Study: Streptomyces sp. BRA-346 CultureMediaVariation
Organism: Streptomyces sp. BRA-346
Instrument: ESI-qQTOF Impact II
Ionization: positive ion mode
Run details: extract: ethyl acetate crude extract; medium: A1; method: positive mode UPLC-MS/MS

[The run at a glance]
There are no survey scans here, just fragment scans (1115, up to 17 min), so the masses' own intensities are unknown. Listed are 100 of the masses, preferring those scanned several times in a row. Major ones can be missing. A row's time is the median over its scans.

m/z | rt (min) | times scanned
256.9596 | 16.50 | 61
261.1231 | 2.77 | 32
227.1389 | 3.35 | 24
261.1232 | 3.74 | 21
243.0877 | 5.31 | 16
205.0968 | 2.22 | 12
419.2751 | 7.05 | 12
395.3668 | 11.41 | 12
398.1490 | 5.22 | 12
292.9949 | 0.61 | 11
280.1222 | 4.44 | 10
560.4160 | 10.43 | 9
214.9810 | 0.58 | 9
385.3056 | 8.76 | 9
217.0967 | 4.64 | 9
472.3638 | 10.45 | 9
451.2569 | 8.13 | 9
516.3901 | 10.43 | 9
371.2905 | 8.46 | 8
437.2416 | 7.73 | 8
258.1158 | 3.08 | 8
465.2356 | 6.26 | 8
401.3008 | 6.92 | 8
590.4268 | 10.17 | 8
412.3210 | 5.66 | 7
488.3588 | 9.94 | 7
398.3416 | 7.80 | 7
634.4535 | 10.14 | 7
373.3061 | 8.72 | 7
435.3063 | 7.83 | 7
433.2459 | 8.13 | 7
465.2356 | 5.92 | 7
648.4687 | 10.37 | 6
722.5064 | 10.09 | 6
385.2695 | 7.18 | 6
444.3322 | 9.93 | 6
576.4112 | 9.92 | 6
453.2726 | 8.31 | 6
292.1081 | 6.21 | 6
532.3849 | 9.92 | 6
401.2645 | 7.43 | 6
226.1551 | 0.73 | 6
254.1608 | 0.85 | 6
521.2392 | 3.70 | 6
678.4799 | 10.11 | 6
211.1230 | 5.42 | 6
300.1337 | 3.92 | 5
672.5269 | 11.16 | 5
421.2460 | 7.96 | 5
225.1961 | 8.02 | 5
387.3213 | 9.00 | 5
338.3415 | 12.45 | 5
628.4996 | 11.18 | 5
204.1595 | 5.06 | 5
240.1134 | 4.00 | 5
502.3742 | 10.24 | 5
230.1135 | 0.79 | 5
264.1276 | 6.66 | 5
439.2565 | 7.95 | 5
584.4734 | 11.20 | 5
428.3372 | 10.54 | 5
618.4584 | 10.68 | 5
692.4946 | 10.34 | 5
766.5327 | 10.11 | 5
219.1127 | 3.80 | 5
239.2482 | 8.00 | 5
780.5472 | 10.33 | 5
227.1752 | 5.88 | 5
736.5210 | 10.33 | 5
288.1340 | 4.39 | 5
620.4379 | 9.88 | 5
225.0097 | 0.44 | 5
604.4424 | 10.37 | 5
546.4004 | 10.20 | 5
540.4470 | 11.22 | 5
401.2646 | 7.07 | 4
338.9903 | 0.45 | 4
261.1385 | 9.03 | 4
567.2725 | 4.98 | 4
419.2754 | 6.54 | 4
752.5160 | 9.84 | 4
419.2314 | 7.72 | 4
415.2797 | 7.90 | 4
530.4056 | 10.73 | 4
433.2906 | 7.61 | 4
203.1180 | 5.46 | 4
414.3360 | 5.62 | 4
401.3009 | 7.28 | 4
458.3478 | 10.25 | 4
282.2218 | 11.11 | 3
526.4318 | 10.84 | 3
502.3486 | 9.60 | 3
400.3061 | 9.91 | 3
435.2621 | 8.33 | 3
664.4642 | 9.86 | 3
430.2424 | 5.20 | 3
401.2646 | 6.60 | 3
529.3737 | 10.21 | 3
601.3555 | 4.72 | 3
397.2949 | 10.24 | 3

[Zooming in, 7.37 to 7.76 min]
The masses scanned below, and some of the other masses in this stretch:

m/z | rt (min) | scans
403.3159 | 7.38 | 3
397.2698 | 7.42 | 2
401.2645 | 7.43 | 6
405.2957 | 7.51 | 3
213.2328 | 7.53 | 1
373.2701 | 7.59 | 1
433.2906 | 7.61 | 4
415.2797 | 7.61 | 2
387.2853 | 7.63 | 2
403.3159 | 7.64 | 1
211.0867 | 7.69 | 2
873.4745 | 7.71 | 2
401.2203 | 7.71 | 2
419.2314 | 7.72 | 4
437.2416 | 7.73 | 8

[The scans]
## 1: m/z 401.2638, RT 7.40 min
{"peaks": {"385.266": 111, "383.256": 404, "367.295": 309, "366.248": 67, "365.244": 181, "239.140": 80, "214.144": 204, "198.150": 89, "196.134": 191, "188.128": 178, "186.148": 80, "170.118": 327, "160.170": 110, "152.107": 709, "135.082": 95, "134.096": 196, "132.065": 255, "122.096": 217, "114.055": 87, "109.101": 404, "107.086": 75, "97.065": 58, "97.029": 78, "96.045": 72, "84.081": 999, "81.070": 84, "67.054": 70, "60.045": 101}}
C20H37N2O6+; most likely C20H36N2O6 as [M+H]+. No structure assigned. Class: Carboxylic acids and derivatives.
Annotated peaks: 383.256 = C20H35N2O5+ loss of H2O | 365.244 = C20H33N2O4+ loss of 2 H2O | 239.140 = C12H19N2O3+ | 214.144 = C11H20NO3+ | 198.150 = C11H20NO2+ | 188.128 = C9H18NO3+ | 186.148 = C10H20NO2+ | 170.118 = C9H16NO2+ | 160.170 = C9H22NO+ | 152.107 = C9H14NO+ | 134.096 = C9H12N+ | 132.065 = C5H10NO3+ | 122.096 = C8H12N+ | 114.055 = C5H8NO2+ | 109.101 = C8H13+ | 107.086 = C8H11+ | 97.065 = C6H9O+ | 97.029 = C5H5O2+ | 96.045 = C5H6NO+ | 84.081 = C5H10N+ | 81.070 = C6H9+ | 67.054 = C5H7+ | 60.045 = C2H6NO+
Ranked candidates for C20H36N2O6 [M+H]+: 19% C=C(C)CC(NC(=O)C(CO)NC(=O)CCCCC(C)C)C(O)C1(CO)CO1 (in silico) | 81% something else

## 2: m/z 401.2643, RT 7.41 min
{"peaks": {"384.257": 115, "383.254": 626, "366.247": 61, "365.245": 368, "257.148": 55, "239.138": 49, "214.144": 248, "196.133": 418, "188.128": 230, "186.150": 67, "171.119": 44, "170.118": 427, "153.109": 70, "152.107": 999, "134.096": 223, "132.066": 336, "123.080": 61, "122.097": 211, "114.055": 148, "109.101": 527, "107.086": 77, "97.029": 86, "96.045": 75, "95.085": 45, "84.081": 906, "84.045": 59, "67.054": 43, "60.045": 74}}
C20H37N2O6+; most likely C20H36N2O6 as [M+H]+. No structure assigned. Class: Carboxylic acids and derivatives.
Annotated peaks: 383.254 = C20H35N2O5+ loss of H2O | 365.245 = C20H33N2O4+ loss of 2 H2O | 239.138 = C12H19N2O3+ | 214.144 = C11H20NO3+ | 196.133 = C11H18NO2+ | 188.128 = C9H18NO3+ | 170.118 = C9H16NO2+ | 152.107 = C9H14NO+ | 134.096 = C9H12N+ | 132.066 = C5H10NO3+ | 123.080 = C8H11O+ | 122.097 = C8H12N+ | 114.055 = C5H8NO2+ | 109.101 = C8H13+ | 107.086 = C8H11+ | 96.045 = C5H6NO+ | 95.085 = C7H11+ | 84.081 = C5H10N+ | 67.054 = C5H7+ | 60.045 = C2H6NO+
Ranked candidates for C20H36N2O6 [M+H]+: 19% C=C(C)CC(NC(=O)C(CO)NC(=O)CCCCC(C)C)C(O)C1(CO)CO1 (in silico) | 81% something else

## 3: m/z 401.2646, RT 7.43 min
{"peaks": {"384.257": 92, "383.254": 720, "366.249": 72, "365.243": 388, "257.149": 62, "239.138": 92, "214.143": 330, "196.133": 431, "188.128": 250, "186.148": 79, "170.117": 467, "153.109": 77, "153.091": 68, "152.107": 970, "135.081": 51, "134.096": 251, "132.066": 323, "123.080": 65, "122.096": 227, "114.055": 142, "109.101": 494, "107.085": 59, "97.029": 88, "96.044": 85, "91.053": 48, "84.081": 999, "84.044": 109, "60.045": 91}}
C20H37N2O6+; most likely C20H36N2O6 as [M+H]+. No structure assigned. Class: Carboxylic acids and derivatives.
Annotated peaks: 383.254 = C20H35N2O5+ loss of H2O | 365.243 = C20H33N2O4+ loss of 2 H2O | 257.149 = C12H21N2O4+ | 239.138 = C12H19N2O3+ | 214.143 = C11H20NO3+ | 196.133 = C11H18NO2+ | 188.128 = C9H18NO3+ | 170.117 = C9H16NO2+ | 153.091 = C9H13O2+ | 152.107 = C9H14NO+ | 135.081 = C9H11O+ | 134.096 = C9H12N+ | 132.066 = C5H10NO3+ | 123.080 = C8H11O+ | 122.096 = C8H12N+ | 114.055 = C5H8NO2+ | 109.101 = C8H13+ | 107.085 = C8H11+ | 97.029 = C5H5O2+ | 96.044 = C5H6NO+ | 91.053 = C7H7+ | 84.081 = C5H10N+ | 84.044 = C4H6NO+ | 60.045 = C2H6NO+
Ranked candidates for C20H36N2O6 [M+H]+: 19% C=C(C)CC(NC(=O)C(CO)NC(=O)CCCCC(C)C)C(O)C1(CO)CO1 (in silico) | 81% something else

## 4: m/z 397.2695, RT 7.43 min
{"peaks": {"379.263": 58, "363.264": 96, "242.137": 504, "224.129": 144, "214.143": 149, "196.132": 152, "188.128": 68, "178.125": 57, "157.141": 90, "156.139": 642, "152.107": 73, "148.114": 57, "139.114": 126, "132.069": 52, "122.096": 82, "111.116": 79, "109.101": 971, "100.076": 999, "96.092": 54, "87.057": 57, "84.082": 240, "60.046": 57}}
C21H37N2O5+; most likely C21H36N2O5 as [M+H]+. No structure assigned.
Annotated peaks: 224.129 = C12H18NO3+ | 188.128 = C9H18NO3+ | 156.139 = C9H18NO+ | 152.107 = C9H14NO+ | 122.096 = C8H12N+ | 111.116 = C8H15+ | 109.101 = C8H13+ | 100.076 = C5H10NO+

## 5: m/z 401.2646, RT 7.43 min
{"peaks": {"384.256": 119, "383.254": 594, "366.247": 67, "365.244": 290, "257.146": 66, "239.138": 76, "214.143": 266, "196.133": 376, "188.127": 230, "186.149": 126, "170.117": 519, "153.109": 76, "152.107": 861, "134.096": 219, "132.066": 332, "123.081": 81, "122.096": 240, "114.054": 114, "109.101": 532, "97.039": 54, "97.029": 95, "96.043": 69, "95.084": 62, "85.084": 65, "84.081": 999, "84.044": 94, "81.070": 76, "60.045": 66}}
C20H37N2O6+; most likely C20H36N2O6 as [M+H]+. No structure assigned. Class: Carboxylic acids and derivatives.
Annotated peaks: 383.254 = C20H35N2O5+ loss of H2O | 365.244 = C20H33N2O4+ loss of 2 H2O | 239.138 = C12H19N2O3+ | 214.143 = C11H20NO3+ | 196.133 = C11H18NO2+ | 188.127 = C9H18NO3+ | 186.149 = C10H20NO2+ | 170.117 = C9H16NO2+ | 152.107 = C9H14NO+ | 134.096 = C9H12N+ | 132.066 = C5H10NO3+ | 123.081 = C8H11O+ | 122.096 = C8H12N+ | 114.054 = C5H8NO2+ | 109.101 = C8H13+ | 97.039 = C4H5N2O+ | 97.029 = C5H5O2+ | 96.043 = C5H6NO+ | 84.081 = C5H10N+ | 84.044 = C4H6NO+ | 81.070 = C6H9+ | 60.045 = C2H6NO+
Ranked candidates for C20H36N2O6 [M+H]+: 19% C=C(C)CC(NC(=O)C(CO)NC(=O)CCCCC(C)C)C(O)C1(CO)CO1 (in silico) | 81% something else

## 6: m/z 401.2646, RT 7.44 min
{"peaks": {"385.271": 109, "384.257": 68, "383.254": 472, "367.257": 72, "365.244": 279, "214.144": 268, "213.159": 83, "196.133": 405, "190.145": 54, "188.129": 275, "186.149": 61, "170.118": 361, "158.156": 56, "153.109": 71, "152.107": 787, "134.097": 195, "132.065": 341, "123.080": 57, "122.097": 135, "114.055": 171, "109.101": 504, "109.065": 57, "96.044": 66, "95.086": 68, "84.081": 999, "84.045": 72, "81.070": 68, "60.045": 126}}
C20H37N2O6+; most likely C20H36N2O6 as [M+H]+. No structure assigned. Class: Carboxylic acids and derivatives.
Annotated peaks: 383.254 = C20H35N2O5+ loss of H2O | 365.244 = C20H33N2O4+ loss of 2 H2O | 214.144 = C11H20NO3+ | 213.159 = C11H21N2O2+ | 196.133 = C11H18NO2+ | 190.145 = C9H20NO3+ | 188.129 = C9H18NO3+ | 186.149 = C10H20NO2+ | 170.118 = C9H16NO2+ | 152.107 = C9H14NO+ | 134.097 = C9H12N+ | 132.065 = C5H10NO3+ | 123.080 = C8H11O+ | 122.097 = C8H12N+ | 114.055 = C5H8NO2+ | 109.101 = C8H13+ | 109.065 = C7H9O+ | 96.044 = C5H6NO+ | 95.086 = C7H11+ | 84.081 = C5H10N+ | 84.045 = C4H6NO+ | 81.070 = C6H9+ | 60.045 = C2H6NO+
Ranked candidates for C20H36N2O6 [M+H]+: 19% C=C(C)CC(NC(=O)C(CO)NC(=O)CCCCC(C)C)C(O)C1(CO)CO1 (in silico) | 81% something else

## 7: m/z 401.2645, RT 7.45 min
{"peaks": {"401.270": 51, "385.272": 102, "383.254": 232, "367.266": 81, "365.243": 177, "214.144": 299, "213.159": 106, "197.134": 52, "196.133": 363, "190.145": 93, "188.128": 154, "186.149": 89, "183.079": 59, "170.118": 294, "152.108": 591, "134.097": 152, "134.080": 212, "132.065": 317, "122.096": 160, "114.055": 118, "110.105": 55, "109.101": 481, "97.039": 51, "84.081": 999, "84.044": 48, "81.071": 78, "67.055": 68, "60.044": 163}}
C20H37N2O6+; most likely C20H36N2O6 as [M+H]+. No structure assigned. Class: Carboxylic acids and derivatives.
Annotated peaks: 383.254 = C20H35N2O5+ loss of H2O | 365.243 = C20H33N2O4+ loss of 2 H2O | 214.144 = C11H20NO3+ | 213.159 = C11H21N2O2+ | 196.133 = C11H18NO2+ | 188.128 = C9H18NO3+ | 186.149 = C10H20NO2+ | 170.118 = C9H16NO2+ | 152.108 = C9H14NO+ | 134.097 = C9H12N+ | 132.065 = C5H10NO3+ | 122.096 = C8H12N+ | 114.055 = C5H8NO2+ | 109.101 = C8H13+ | 97.039 = C4H5N2O+ | 84.081 = C5H10N+ | 84.044 = C4H6NO+ | 67.055 = C5H7+ | 60.044 = C2H6NO+
Ranked candidates for C20H36N2O6 [M+H]+: 19% C=C(C)CC(NC(=O)C(CO)NC(=O)CCCCC(C)C)C(O)C1(CO)CO1 (in silico) | 81% something else

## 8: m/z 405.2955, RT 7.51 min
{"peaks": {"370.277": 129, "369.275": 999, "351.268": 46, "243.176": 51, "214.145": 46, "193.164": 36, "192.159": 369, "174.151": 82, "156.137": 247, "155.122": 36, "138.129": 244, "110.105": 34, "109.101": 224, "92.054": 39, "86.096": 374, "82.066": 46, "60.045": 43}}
Losses from the precursor: 2 H2O to 369.275. Low-mass fragments fit 109.101 C8H13+, 86.096 C5H12N+. Formula candidates: C20H41N2O6+ 0.33. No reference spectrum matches.

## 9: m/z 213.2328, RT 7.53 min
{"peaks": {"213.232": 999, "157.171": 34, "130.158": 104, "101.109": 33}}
C13H29N2+; most likely C13H28N2 as [M+H]+. No structure assigned.
Annotated peaks: 213.232 = precursor | 130.158 = C8H20N+ loss of C5H9N
Ranked candidates for C13H28N2 [M+H]+: 7% N,N,N'-tributylmethanimidamide, CCCCN=CN(CCCC)CCCC | 5% N,N-dibutylpentanimidamide, CCCCC(=N)N(CCCC)CCCC | 5% N,N-bis(2-methylpropyl)piperidin-1-amine, CC(C)CN(CC(C)C)N1CCCCC1 | 83% something else

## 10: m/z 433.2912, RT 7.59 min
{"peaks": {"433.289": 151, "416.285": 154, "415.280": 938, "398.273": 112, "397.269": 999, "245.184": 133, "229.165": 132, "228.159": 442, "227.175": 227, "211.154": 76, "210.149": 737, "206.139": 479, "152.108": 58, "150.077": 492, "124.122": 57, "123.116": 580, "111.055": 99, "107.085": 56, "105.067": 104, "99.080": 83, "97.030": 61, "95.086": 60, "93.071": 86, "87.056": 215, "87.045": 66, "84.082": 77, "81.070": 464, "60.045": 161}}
Ion formula C21H41N2O7+; adduct and structure open.
Annotated peaks: 433.289 = precursor | 415.280 = C21H39N2O6+ loss of H2O | 397.269 = C21H37N2O5+ loss of 2 H2O | 228.159 = C12H22NO3+ | 227.175 = C12H23N2O2+ | 210.149 = C12H20NO2+ | 206.139 = C9H20NO4+ | 152.108 = C9H14NO+ | 150.077 = C5H12NO4+ | 123.116 = C9H15+ | 111.055 = C5H7N2O+ | 107.085 = C8H11+ | 99.080 = C6H11O+ | 95.086 = C7H11+ | 93.071 = C7H9+ | 87.056 = C3H7N2O+ | 84.082 = C5H10N+ | 81.070 = C6H9+ | 60.045 = C2H6NO+

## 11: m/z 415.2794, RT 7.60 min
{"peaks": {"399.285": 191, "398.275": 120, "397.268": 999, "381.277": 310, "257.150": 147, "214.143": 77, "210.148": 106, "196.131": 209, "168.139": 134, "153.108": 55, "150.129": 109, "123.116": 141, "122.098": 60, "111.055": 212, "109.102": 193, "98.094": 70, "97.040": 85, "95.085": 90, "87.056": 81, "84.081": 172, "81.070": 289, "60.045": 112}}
Ion formula C21H39N2O6+; adduct and structure open.
Annotated peaks: 397.268 = C21H37N2O5+ loss of H2O | 257.150 = C12H21N2O4+ | 214.143 = C11H20NO3+ | 210.148 = C12H20NO2+ | 150.129 = C10H16N+ | 123.116 = C9H15+ | 111.055 = C5H7N2O+ | 109.102 = C8H13+ | 97.040 = C4H5N2O+ | 95.085 = C7H11+ | 87.056 = C3H7N2O+ | 84.081 = C5H10N+ | 81.070 = C6H9+ | 60.045 = C2H6NO+

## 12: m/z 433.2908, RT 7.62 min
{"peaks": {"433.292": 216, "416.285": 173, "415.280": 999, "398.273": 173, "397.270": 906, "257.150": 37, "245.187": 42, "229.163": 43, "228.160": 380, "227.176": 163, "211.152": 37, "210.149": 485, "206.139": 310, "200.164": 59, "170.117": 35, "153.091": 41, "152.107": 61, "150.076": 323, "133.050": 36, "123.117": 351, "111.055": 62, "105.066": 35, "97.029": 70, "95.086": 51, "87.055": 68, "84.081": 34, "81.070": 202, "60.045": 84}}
Ion formula C21H41N2O7+; adduct and structure open.
Annotated peaks: 433.292 = precursor | 415.280 = C21H39N2O6+ loss of H2O | 397.270 = C21H37N2O5+ loss of 2 H2O | 245.187 = C12H25N2O3+ | 228.160 = C12H22NO3+ | 227.176 = C12H23N2O2+ | 210.149 = C12H20NO2+ | 206.139 = C9H20NO4+ | 200.164 = C11H22NO2+ | 153.091 = C9H13O2+ | 152.107 = C9H14NO+ | 150.076 = C5H12NO4+ | 123.117 = C9H15+ | 111.055 = C5H7N2O+ | 97.029 = C5H5O2+ | 95.086 = C7H11+ | 87.055 = C3H7N2O+ | 81.070 = C6H9+ | 60.045 = C2H6NO+

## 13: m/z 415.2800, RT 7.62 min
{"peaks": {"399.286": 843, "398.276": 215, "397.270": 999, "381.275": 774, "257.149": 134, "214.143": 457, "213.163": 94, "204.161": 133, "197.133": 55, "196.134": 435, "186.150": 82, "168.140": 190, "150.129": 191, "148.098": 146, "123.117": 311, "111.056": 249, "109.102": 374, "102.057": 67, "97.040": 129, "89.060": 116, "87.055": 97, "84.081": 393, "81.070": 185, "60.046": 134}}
Ion formula C21H39N2O6+; adduct and structure open.
Annotated peaks: 397.270 = C21H37N2O5+ loss of H2O | 257.149 = C12H21N2O4+ | 214.143 = C11H20NO3+ | 213.163 = C16H21+ | 197.133 = C15H17+ | 196.134 = C11H18NO2+ | 186.150 = C10H20NO2+ | 150.129 = C10H16N+ | 148.098 = C6H14NO3+ | 123.117 = C9H15+ | 111.056 = C5H7N2O+ | 109.102 = C8H13+ | 97.040 = C4H5N2O+ | 87.055 = C3H7N2O+ | 84.081 = C5H10N+ | 81.070 = C6H9+

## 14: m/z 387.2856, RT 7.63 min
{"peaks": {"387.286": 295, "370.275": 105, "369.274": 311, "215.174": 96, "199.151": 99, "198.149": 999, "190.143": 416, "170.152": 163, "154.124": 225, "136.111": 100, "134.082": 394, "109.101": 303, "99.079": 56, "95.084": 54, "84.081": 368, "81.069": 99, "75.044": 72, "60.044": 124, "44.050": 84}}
C20H39N2O5+; most likely C20H38N2O5 as [M+H]+. No structure assigned. Class: Carboxylic acids and derivatives.
Annotated peaks: 387.286 = precursor | 369.274 = C20H37N2O4+ loss of H2O | 198.149 = C11H20NO2+ | 190.143 = C9H20NO3+ | 154.124 = C9H16NO+ | 134.082 = C5H12NO3+ | 109.101 = C8H13+ | 84.081 = C5H10N+ | 81.069 = C6H9+ | 75.044 = C3H7O2+ | 60.044 = C2H6NO+ | 44.050 = C2H6N+

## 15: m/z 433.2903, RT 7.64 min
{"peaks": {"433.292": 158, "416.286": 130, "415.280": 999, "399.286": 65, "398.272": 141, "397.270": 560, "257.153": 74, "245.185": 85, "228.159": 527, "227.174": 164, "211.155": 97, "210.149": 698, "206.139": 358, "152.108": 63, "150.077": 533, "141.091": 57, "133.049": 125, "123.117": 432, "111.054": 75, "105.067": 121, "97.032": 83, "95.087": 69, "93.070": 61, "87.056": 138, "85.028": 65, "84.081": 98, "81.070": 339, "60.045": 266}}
Ion formula C21H41N2O7+; adduct and structure open.
Annotated peaks: 433.292 = precursor | 415.280 = C21H39N2O6+ loss of H2O | 397.270 = C21H37N2O5+ loss of 2 H2O | 245.185 = C12H25N2O3+ | 228.159 = C12H22NO3+ | 210.149 = C12H20NO2+ | 206.139 = C9H20NO4+ | 150.077 = C5H12NO4+ | 141.091 = C8H13O2+ | 133.049 = C5H9O4+ | 123.117 = C9H15+ | 111.054 = C5H7N2O+ | 93.070 = C7H9+ | 87.056 = C3H7N2O+ | 85.028 = C4H5O2+ | 84.081 = C5H10N+ | 81.070 = C6H9+ | 60.045 = C2H6NO+

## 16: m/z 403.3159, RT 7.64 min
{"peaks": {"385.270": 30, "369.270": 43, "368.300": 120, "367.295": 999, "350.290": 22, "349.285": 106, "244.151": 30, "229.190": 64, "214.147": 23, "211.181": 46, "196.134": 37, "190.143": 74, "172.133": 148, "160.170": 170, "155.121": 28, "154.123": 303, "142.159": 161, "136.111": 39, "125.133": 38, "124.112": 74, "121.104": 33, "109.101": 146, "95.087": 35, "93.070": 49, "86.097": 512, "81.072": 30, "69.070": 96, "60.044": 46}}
Losses from the precursor: 2 H2O to 367.295, 3 H2O to 349.285. Formula candidates: C21H43N2O5+ 0.52. If C21H43N2O5+: assigned ions: 367.295 C21H39N2O3+, 349.285 C21H37N2O2+, 229.190 C12H25N2O2+, 211.181 C12H23N2O+, 190.143 C9H20NO3+, 172.133 C9H18NO2+, 160.170 C9H22NO+, 154.123 C9H16NO+, 142.159 C9H20N+, 124.112 C8H14N+, 109.101 C8H13+, 93.070 C7H9+, 86.097 C5H12N+, 69.070 C5H9+, 60.044 C2H6NO+. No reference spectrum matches.

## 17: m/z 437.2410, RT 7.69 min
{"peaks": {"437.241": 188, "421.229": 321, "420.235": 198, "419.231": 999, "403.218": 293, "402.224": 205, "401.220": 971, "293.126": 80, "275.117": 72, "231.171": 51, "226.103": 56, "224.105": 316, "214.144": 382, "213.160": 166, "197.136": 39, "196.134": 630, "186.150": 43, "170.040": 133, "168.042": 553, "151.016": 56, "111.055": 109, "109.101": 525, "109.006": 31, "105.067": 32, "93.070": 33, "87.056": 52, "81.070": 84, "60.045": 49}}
Losses from the precursor: H2O to 419.231, 2 H2O to 401.220. Low-mass fragments fit 111.055 C5H7N2O+, 109.101 C8H13+, 87.056 C3H7N2O+, 81.070 C6H9+. No formula scored well. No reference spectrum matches.

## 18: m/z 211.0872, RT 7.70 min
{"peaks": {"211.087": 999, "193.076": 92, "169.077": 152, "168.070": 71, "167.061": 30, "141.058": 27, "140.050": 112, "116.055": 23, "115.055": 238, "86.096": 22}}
Tentatively 1-acetyl beta carboline, CC(=O)c1nccc2c1[nH]c1ccccc12 or a related isomer (C13H10N2O, [M+H]+).
Annotated peaks: 211.087 = precursor | 193.076 = C13H9N2+ loss of H2O | 169.077 = C11H9N2+ loss of C2H2O | 167.061 = C11H7N2+ loss of C2H4O | 140.050 = C10H6N+ loss of C3H5NO | 115.055 = C9H7+ loss of C4H4N2O
Ranked candidates for C13H10N2O [M+H]+: 47% 1-acetyl beta carboline, CC(=O)c1nccc2c1[nH]c1ccccc12 | 6% 1-(1H-perimidin-2-yl)ethanone, CC(=O)C1=Nc2cccc3cccc(c23)N1 | 3% 1-(9H-pyrido[3,4-b]indol-4-yl)ethanone, CC(=O)c1cncc2[nH]c3ccccc3c12 | 44% something else

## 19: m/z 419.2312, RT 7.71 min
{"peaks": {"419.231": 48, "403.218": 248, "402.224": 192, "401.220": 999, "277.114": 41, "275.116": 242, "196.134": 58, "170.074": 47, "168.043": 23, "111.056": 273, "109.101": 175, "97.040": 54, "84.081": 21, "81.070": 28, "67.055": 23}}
Losses from the precursor: H2O to 401.220. Low-mass fragments fit 111.056 C5H7N2O+, 109.101 C8H13+, 97.040 C4H5N2O+. No formula scored well. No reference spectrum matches.

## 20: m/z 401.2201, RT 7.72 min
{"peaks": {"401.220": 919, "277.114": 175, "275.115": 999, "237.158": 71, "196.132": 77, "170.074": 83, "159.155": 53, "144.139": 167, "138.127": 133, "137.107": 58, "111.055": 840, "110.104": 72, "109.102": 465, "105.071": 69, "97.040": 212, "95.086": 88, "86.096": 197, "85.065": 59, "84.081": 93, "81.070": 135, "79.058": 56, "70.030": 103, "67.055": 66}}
Low-mass fragments fit 144.139 C8H18NO+, 138.127 C9H16N+, 137.107 C8H13N2+, 111.055 C5H7N2O+, 109.102 C8H13+, 97.040 C4H5N2O+, 95.086 C7H11+, 86.096 C5H12N+, 84.081 C5H10N+, 81.070 C6H9+, 67.055 C5H7+. No formula scored well. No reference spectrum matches.

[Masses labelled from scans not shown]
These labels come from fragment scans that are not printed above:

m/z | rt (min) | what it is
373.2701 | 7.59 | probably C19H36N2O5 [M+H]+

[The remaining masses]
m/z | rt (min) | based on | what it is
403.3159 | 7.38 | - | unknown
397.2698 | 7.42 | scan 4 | probably C21H36N2O5 [M+H]+
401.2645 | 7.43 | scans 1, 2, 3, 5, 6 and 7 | probably C20H36N2O6 [M+H]+
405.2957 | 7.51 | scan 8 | unknown
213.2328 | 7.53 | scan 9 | probably C13H28N2 [M+H]+
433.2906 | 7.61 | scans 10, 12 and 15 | C21H41N2O7+
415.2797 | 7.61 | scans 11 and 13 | C21H39N2O6+
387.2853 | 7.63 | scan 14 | probably C20H38N2O5 [M+H]+
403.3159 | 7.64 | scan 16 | unknown
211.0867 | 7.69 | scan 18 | tentatively 1-acetyl beta carboline or an isomer, C13H10N2O [M+H]+
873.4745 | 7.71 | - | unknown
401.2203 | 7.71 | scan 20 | unknown
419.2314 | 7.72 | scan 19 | unknown
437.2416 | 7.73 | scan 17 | unknown